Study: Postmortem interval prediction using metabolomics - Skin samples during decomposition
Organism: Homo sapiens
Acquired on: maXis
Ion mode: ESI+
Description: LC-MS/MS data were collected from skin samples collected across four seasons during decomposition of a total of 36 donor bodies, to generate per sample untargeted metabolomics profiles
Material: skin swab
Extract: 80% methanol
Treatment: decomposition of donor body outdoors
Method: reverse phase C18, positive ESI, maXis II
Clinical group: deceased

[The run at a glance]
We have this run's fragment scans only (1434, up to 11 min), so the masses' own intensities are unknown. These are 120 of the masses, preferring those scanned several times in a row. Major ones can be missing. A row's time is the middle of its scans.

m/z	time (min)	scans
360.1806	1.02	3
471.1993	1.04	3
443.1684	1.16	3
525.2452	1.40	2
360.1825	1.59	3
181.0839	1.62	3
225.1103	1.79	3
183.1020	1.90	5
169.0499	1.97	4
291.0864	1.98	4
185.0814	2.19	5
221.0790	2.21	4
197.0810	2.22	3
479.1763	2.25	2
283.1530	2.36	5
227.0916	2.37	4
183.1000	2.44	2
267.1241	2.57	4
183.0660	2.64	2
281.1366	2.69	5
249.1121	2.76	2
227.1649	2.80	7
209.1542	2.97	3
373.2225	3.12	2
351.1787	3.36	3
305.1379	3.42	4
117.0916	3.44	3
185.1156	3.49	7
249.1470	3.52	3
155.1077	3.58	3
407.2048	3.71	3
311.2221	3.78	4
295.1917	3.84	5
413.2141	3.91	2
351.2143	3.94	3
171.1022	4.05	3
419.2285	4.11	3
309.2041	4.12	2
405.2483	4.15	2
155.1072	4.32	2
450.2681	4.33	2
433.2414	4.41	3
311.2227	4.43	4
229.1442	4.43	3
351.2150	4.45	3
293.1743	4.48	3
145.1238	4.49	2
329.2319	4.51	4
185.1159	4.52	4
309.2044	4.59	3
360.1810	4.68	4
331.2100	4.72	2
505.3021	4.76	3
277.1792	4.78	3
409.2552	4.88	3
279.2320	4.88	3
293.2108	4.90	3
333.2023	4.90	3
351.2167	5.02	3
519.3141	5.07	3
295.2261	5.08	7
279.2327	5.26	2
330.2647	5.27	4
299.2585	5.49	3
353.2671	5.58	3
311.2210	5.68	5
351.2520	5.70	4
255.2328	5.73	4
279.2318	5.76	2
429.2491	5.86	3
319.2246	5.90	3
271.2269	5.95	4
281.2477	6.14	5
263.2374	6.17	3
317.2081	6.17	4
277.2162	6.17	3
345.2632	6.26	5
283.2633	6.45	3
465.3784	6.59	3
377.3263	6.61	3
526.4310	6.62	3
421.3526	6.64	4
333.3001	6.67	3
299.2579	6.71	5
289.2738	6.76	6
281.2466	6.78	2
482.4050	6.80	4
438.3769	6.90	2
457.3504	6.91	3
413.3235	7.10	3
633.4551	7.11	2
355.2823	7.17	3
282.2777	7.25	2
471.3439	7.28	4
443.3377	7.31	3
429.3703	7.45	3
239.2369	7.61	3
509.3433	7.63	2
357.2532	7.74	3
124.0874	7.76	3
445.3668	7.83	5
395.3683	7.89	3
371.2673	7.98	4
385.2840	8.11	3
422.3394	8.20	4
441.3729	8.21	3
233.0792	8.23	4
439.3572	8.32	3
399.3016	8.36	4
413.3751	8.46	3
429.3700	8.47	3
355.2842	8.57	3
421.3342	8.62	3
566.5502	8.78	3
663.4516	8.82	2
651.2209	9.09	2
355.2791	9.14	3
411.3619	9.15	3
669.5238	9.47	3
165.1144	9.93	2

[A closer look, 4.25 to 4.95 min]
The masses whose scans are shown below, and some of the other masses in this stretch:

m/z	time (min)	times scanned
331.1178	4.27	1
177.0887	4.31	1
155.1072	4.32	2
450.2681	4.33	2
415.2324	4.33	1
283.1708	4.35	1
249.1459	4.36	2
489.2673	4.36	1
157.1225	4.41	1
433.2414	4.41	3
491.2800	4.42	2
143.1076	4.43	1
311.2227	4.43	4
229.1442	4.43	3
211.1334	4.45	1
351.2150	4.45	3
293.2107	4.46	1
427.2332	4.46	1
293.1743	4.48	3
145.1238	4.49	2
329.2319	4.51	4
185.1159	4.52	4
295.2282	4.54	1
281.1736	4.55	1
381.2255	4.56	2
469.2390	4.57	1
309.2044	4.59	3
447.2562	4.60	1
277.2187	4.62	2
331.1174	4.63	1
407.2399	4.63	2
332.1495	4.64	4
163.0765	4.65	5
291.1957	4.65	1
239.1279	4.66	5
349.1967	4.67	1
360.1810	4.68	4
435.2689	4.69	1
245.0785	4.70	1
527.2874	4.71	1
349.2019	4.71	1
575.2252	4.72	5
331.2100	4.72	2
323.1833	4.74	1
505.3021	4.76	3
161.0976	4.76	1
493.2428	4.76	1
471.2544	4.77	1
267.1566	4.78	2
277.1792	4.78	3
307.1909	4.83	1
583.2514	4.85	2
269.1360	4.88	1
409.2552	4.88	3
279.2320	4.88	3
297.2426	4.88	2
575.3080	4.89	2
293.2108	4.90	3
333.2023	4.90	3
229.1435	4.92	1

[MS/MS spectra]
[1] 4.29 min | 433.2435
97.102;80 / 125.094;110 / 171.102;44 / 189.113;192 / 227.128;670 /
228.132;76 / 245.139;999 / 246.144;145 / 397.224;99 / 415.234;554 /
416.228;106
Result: Tentative composition C21H37O9+.
Peak assignments:
  415.234: C21H35O8+ (loss of H2O)
  397.224: C21H33O7+ (loss of 2 H2O)
  245.139: C12H21O5+ (loss of C9H16O4)
  227.128: C12H19O4+
  189.113: C9H17O4+
  171.102: C9H15O3+
  97.102: C7H13+

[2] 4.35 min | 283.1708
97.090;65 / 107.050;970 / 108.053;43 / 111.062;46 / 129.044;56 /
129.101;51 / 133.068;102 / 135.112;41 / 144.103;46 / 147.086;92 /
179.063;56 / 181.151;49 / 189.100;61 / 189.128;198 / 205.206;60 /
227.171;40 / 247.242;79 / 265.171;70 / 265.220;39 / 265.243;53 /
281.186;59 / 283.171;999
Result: The ion is C19H23O2+. A better scan would help confirm this. Confidence 0.91.
Peak assignments:
  283.171: precursor
  189.128: C13H17O+ (loss of C6H6O)
  107.050: C7H7O+ (loss of C12H16O)

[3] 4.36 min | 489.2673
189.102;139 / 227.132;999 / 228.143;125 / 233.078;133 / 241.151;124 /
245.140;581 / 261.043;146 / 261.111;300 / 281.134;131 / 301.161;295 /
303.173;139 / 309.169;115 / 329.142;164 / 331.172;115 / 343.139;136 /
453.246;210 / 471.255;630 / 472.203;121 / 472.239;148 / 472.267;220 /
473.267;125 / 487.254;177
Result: The ion at 245.140 would be the monomer if this is a proton-bound dimer. Precursor loses NH3 to 472.239, H2O to 471.255, 2 H2O to 453.246. Tentative formulas, best first: C23H38N4NaO6+ 0.33. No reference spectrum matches.

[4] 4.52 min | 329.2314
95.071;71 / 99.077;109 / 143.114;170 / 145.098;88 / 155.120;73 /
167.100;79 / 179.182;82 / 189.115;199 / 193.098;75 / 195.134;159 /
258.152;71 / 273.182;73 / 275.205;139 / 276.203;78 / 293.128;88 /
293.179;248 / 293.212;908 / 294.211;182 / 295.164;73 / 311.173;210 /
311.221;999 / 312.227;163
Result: The ion is C18H33O5+. Confidence 0.95.
Peak assignments:
  311.221: C18H31O4+ (loss of H2O)
  293.212: C18H29O3+ (loss of 2 H2O)

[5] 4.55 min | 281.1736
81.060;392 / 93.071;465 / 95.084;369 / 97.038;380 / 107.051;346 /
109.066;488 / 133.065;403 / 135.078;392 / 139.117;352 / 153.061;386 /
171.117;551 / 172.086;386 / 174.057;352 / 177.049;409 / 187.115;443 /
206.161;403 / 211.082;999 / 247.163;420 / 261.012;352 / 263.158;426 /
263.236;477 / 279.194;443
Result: Fragments with one fitting formula: 93.071 C7H9+. Formula: undetermined. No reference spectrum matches.

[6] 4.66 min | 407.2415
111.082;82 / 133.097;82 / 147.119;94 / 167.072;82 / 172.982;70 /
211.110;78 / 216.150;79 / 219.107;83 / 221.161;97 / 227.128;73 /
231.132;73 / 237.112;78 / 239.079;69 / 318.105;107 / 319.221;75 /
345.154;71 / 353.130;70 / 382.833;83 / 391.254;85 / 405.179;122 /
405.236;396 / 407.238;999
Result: Fragments with one fitting formula: 111.082 C7H11O+. Formula: undetermined. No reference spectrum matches.

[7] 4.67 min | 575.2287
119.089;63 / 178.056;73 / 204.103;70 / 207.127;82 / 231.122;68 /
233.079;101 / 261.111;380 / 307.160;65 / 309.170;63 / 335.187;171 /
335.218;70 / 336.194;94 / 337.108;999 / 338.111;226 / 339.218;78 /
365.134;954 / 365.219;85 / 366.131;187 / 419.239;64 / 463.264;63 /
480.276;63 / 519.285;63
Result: C31H36NaO9+; most likely C31H36O9 as [M+Na]+. No structure assigned. A better scan would help confirm this. Confidence 0.73.
Peak assignments:
  419.239: C29H32NaO+ (loss of C2H4O8)
  365.134: C20H22NaO5+

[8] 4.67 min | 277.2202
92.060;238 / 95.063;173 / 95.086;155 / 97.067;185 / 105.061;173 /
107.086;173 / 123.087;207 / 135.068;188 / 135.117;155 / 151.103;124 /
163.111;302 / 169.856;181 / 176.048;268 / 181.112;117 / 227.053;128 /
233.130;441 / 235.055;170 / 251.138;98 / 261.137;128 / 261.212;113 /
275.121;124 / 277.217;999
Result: Fragments with one fitting formula: 97.067 C6H9O+. Formula: undetermined. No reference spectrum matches.

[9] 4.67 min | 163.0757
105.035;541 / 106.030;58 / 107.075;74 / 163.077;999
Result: Tentative composition C10H11O2+. May be an in-source fragment. Confidence 0.62.
Peak assignments:
  163.077: precursor
  105.035: C7H5O+ (loss of C3H6O)

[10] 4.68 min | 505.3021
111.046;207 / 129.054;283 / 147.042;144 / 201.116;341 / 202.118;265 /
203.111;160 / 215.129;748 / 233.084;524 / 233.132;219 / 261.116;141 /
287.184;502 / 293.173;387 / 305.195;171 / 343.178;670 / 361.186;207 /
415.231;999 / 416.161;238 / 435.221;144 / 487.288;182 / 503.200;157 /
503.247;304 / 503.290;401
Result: Tentative formulas, best first: C26H41N4O6+ 0.10. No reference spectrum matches.

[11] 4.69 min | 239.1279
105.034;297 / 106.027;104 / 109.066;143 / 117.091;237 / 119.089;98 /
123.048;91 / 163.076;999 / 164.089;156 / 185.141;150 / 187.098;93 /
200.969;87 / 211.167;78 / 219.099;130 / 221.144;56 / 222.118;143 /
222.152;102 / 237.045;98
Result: C13H19O4+; most likely C13H18O4 as [M+H]+. No structure assigned. Confidence 0.89. Likely class: Benzene and substituted derivatives. A better scan would help confirm this.
Peak assignments:
  187.098: C9H15O4+ (loss of C4H4)
  163.076: C10H11O2+ (loss of C3H8O2)
  117.091: C6H13O2+ (loss of C7H6O2)
  109.066: C7H9O+ (loss of C6H10O3)
  105.034: C7H5O+ (loss of C6H14O3)

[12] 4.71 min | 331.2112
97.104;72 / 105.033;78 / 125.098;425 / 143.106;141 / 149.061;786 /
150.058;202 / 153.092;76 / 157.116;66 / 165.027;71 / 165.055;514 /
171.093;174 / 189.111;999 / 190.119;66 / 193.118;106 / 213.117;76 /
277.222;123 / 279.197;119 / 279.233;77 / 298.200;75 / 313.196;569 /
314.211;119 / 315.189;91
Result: C17H31O6+; most likely C17H30O6 as [M+H]+. No structure assigned. A better scan would help confirm this. Confidence 0.91.
Peak assignments:
  189.111: C9H17O4+ (loss of C8H14O2)
  165.055: C9H9O3+
  153.092: C9H13O2+ (loss of C8H18O4)
  149.061: C9H9O2+
  143.106: C8H15O2+ (loss of C9H16O4)
  125.098: C8H13O+
  105.033: C7H5O+

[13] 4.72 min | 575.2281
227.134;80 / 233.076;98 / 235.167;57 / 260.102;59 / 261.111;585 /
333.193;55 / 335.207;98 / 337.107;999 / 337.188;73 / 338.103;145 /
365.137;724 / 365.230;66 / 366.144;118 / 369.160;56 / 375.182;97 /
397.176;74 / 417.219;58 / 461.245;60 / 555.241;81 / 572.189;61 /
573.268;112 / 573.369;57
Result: C31H36NaO9+; most likely C31H36O9 as [M+Na]+. No structure assigned. Confidence 0.74.
Peak assignments:
  417.219: C29H30NaO+ (loss of C2H6O8)
  369.160: C29H21+
  337.188: C15H29O8+
  333.193: C16H29O7+
  235.167: C13H24NaO2+

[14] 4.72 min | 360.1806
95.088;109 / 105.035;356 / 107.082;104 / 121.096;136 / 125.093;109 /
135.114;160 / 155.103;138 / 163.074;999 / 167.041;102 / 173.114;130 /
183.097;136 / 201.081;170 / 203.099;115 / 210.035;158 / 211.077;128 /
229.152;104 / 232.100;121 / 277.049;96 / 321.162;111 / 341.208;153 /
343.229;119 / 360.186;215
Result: Tentative composition C20H26NO5+. A better scan would help confirm this. Much of the strong signal is not assigned to this ion.

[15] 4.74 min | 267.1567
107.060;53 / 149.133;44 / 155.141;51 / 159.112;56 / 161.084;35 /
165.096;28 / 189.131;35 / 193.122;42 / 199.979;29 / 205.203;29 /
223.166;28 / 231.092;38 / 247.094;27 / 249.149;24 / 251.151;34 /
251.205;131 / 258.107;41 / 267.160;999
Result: Tentative composition C15H23O4+. A better scan would help confirm this.

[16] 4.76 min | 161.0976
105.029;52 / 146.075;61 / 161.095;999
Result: Tentative composition C11H13O+. A better scan would help confirm this.

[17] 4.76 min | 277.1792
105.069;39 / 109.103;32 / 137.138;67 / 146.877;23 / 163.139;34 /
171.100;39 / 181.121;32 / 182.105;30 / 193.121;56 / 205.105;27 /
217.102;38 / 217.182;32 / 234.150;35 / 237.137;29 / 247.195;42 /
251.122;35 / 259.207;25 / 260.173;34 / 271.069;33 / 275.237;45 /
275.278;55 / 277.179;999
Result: Tentative composition C15H26NaO3+. A better scan would help confirm this.

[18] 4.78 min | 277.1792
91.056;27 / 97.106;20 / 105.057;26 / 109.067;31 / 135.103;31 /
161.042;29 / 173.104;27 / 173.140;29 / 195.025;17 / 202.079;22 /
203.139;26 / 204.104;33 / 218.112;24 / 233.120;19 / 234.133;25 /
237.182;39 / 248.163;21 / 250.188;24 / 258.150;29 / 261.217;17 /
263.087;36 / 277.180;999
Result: Tentative composition C15H26NaO3+. A better scan would help confirm this.

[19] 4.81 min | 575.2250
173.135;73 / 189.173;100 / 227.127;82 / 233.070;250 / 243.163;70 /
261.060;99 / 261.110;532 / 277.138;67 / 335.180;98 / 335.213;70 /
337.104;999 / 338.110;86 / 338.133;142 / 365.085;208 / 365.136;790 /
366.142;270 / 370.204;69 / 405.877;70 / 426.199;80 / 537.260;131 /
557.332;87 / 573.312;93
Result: C31H36NaO9+; most likely C31H36O9 as [M+Na]+. No structure assigned. A better scan would help confirm this. Confidence 0.74.

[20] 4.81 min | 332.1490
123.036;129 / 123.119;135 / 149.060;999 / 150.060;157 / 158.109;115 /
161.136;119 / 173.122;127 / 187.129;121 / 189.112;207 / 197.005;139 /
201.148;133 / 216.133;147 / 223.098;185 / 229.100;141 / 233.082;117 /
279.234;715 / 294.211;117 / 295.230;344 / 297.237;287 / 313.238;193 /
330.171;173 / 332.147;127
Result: Tentative composition C18H22NO5+. A better scan would help confirm this. Much of the strong signal is not assigned to this ion.

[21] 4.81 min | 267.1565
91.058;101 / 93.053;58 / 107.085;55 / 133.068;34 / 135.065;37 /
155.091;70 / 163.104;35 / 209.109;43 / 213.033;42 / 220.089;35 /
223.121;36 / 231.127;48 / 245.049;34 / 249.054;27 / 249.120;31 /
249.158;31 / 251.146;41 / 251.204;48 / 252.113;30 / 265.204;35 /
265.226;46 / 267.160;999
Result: Tentative composition C15H23O4+. A better scan would help confirm this.

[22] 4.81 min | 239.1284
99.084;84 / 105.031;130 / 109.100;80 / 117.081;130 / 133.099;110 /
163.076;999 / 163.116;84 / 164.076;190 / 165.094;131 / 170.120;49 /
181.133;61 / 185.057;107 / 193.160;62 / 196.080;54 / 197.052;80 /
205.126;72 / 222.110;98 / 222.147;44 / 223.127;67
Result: C13H19O4+; most likely C13H18O4 as [M+H]+. No structure assigned. Confidence 0.92. Likely class: Benzene and substituted derivatives. A better scan would help confirm this.
Peak assignments:
  163.076: C10H11O2+ (loss of C3H8O2)
  109.100: C8H13+ (loss of C5H6O4)

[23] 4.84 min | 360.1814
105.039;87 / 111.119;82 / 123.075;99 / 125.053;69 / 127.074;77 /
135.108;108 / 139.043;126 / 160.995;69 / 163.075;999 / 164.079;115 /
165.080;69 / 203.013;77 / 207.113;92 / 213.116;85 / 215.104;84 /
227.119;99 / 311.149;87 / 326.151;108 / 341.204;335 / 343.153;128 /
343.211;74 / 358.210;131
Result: C20H26NO5+; most likely C20H25NO5 as [M+H]+. No structure assigned. A better scan would help confirm this. Confidence 0.71.
Peak assignments:
  343.153: C20H23O5+ (loss of NH3)
  163.075: C10H11O2+ (loss of C10H15NO3)
  127.074: C7H11O2+

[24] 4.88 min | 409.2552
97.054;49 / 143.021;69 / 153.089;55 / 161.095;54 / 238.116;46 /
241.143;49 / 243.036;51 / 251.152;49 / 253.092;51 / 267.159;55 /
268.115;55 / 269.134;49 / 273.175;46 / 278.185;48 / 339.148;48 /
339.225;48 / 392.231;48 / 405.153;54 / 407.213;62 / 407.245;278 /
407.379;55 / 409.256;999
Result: Precursor loses NH3 to 392.231. Formula: undetermined. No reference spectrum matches.

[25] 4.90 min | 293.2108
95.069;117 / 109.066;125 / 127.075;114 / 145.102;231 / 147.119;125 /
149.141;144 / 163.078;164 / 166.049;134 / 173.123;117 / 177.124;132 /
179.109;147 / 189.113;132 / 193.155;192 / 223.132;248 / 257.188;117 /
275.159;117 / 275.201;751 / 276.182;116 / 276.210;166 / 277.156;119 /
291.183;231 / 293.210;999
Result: Tentative composition C18H29O3+.

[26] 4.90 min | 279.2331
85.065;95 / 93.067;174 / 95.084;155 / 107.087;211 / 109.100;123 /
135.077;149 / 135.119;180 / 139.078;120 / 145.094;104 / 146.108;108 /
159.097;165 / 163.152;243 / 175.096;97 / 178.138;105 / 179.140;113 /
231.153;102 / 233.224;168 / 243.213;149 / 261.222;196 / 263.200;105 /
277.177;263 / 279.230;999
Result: Tentative composition C18H31O2+.

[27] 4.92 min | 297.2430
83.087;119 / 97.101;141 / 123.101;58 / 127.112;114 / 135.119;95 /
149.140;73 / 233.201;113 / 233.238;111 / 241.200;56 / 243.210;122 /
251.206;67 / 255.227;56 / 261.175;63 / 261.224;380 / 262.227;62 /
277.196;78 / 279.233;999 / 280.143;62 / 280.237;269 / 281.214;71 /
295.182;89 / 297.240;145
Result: The ion is C18H33O3+. Confidence 0.94.
Peak assignments:
  297.240: precursor
  281.214: C17H29O3+ (loss of CH4)
  279.233: C18H31O2+ (loss of H2O)
  243.210: C18H27+ (loss of 3 H2O)
  127.112: C8H15O+ (loss of C10H18O2)
  97.101: C7H13+
  83.087: C6H11+

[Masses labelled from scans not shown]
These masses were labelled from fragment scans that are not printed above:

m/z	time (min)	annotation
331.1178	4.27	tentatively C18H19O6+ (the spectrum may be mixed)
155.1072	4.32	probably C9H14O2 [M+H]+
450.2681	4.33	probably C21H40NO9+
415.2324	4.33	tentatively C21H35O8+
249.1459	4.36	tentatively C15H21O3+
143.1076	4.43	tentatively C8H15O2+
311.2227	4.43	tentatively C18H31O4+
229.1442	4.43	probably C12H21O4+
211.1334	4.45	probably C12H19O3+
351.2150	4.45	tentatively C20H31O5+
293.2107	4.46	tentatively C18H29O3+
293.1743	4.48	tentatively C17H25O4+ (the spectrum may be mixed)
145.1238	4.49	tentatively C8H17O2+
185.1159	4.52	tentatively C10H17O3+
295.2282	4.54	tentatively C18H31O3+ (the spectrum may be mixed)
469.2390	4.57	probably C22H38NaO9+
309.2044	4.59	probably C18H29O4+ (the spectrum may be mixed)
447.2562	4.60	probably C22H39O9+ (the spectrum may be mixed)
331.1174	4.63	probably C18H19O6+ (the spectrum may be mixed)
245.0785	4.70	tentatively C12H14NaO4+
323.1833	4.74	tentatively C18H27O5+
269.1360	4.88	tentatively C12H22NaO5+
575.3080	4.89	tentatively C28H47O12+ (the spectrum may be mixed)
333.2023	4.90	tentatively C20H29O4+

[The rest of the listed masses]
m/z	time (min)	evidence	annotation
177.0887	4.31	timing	probably [M+Na]+ of the molecule that gives 155.1072 (C9H14O2)
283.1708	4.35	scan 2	probably C19H23O2+
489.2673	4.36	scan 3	not assigned
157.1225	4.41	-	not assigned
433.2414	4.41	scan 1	tentatively C21H37O9+
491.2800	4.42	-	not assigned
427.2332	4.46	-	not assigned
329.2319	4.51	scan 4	C18H33O5+
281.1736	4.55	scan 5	not assigned
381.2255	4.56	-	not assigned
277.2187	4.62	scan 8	not assigned
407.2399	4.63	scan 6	not assigned
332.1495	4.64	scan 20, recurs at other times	tentatively C18H22NO5+ (the spectrum may be mixed) (perhaps background, or a peak's tail)
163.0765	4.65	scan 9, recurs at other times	tentatively C10H11O2+ (perhaps background, or a peak's tail)
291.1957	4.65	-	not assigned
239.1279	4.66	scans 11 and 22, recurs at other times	probably C13H18O4 [M+H]+ (perhaps background, or a peak's tail)
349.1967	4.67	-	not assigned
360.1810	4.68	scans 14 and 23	probably C20H25NO5 [M+H]+
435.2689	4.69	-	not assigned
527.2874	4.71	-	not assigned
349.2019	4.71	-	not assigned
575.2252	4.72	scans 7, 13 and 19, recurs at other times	probably C31H36O9 [M+Na]+ (perhaps background, or a peak's tail)
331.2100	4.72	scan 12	probably C17H30O6 [M+H]+
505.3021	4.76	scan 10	not assigned
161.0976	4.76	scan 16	tentatively C11H13O+
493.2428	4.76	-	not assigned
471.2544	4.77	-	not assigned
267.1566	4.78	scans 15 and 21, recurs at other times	tentatively C15H23O4+ (perhaps background, or a peak's tail)
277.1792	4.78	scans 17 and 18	tentatively C15H26NaO3+
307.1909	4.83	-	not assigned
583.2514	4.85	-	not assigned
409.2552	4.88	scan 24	not assigned
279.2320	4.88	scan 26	tentatively C18H31O2+
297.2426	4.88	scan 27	C18H33O3+
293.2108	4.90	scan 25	tentatively C18H29O3+
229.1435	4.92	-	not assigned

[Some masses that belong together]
- At 4.32 min, 2 masses probably come from one molecule, C9H14O2: 155.1072 [M+H]+ and 177.0887 [M+Na]+.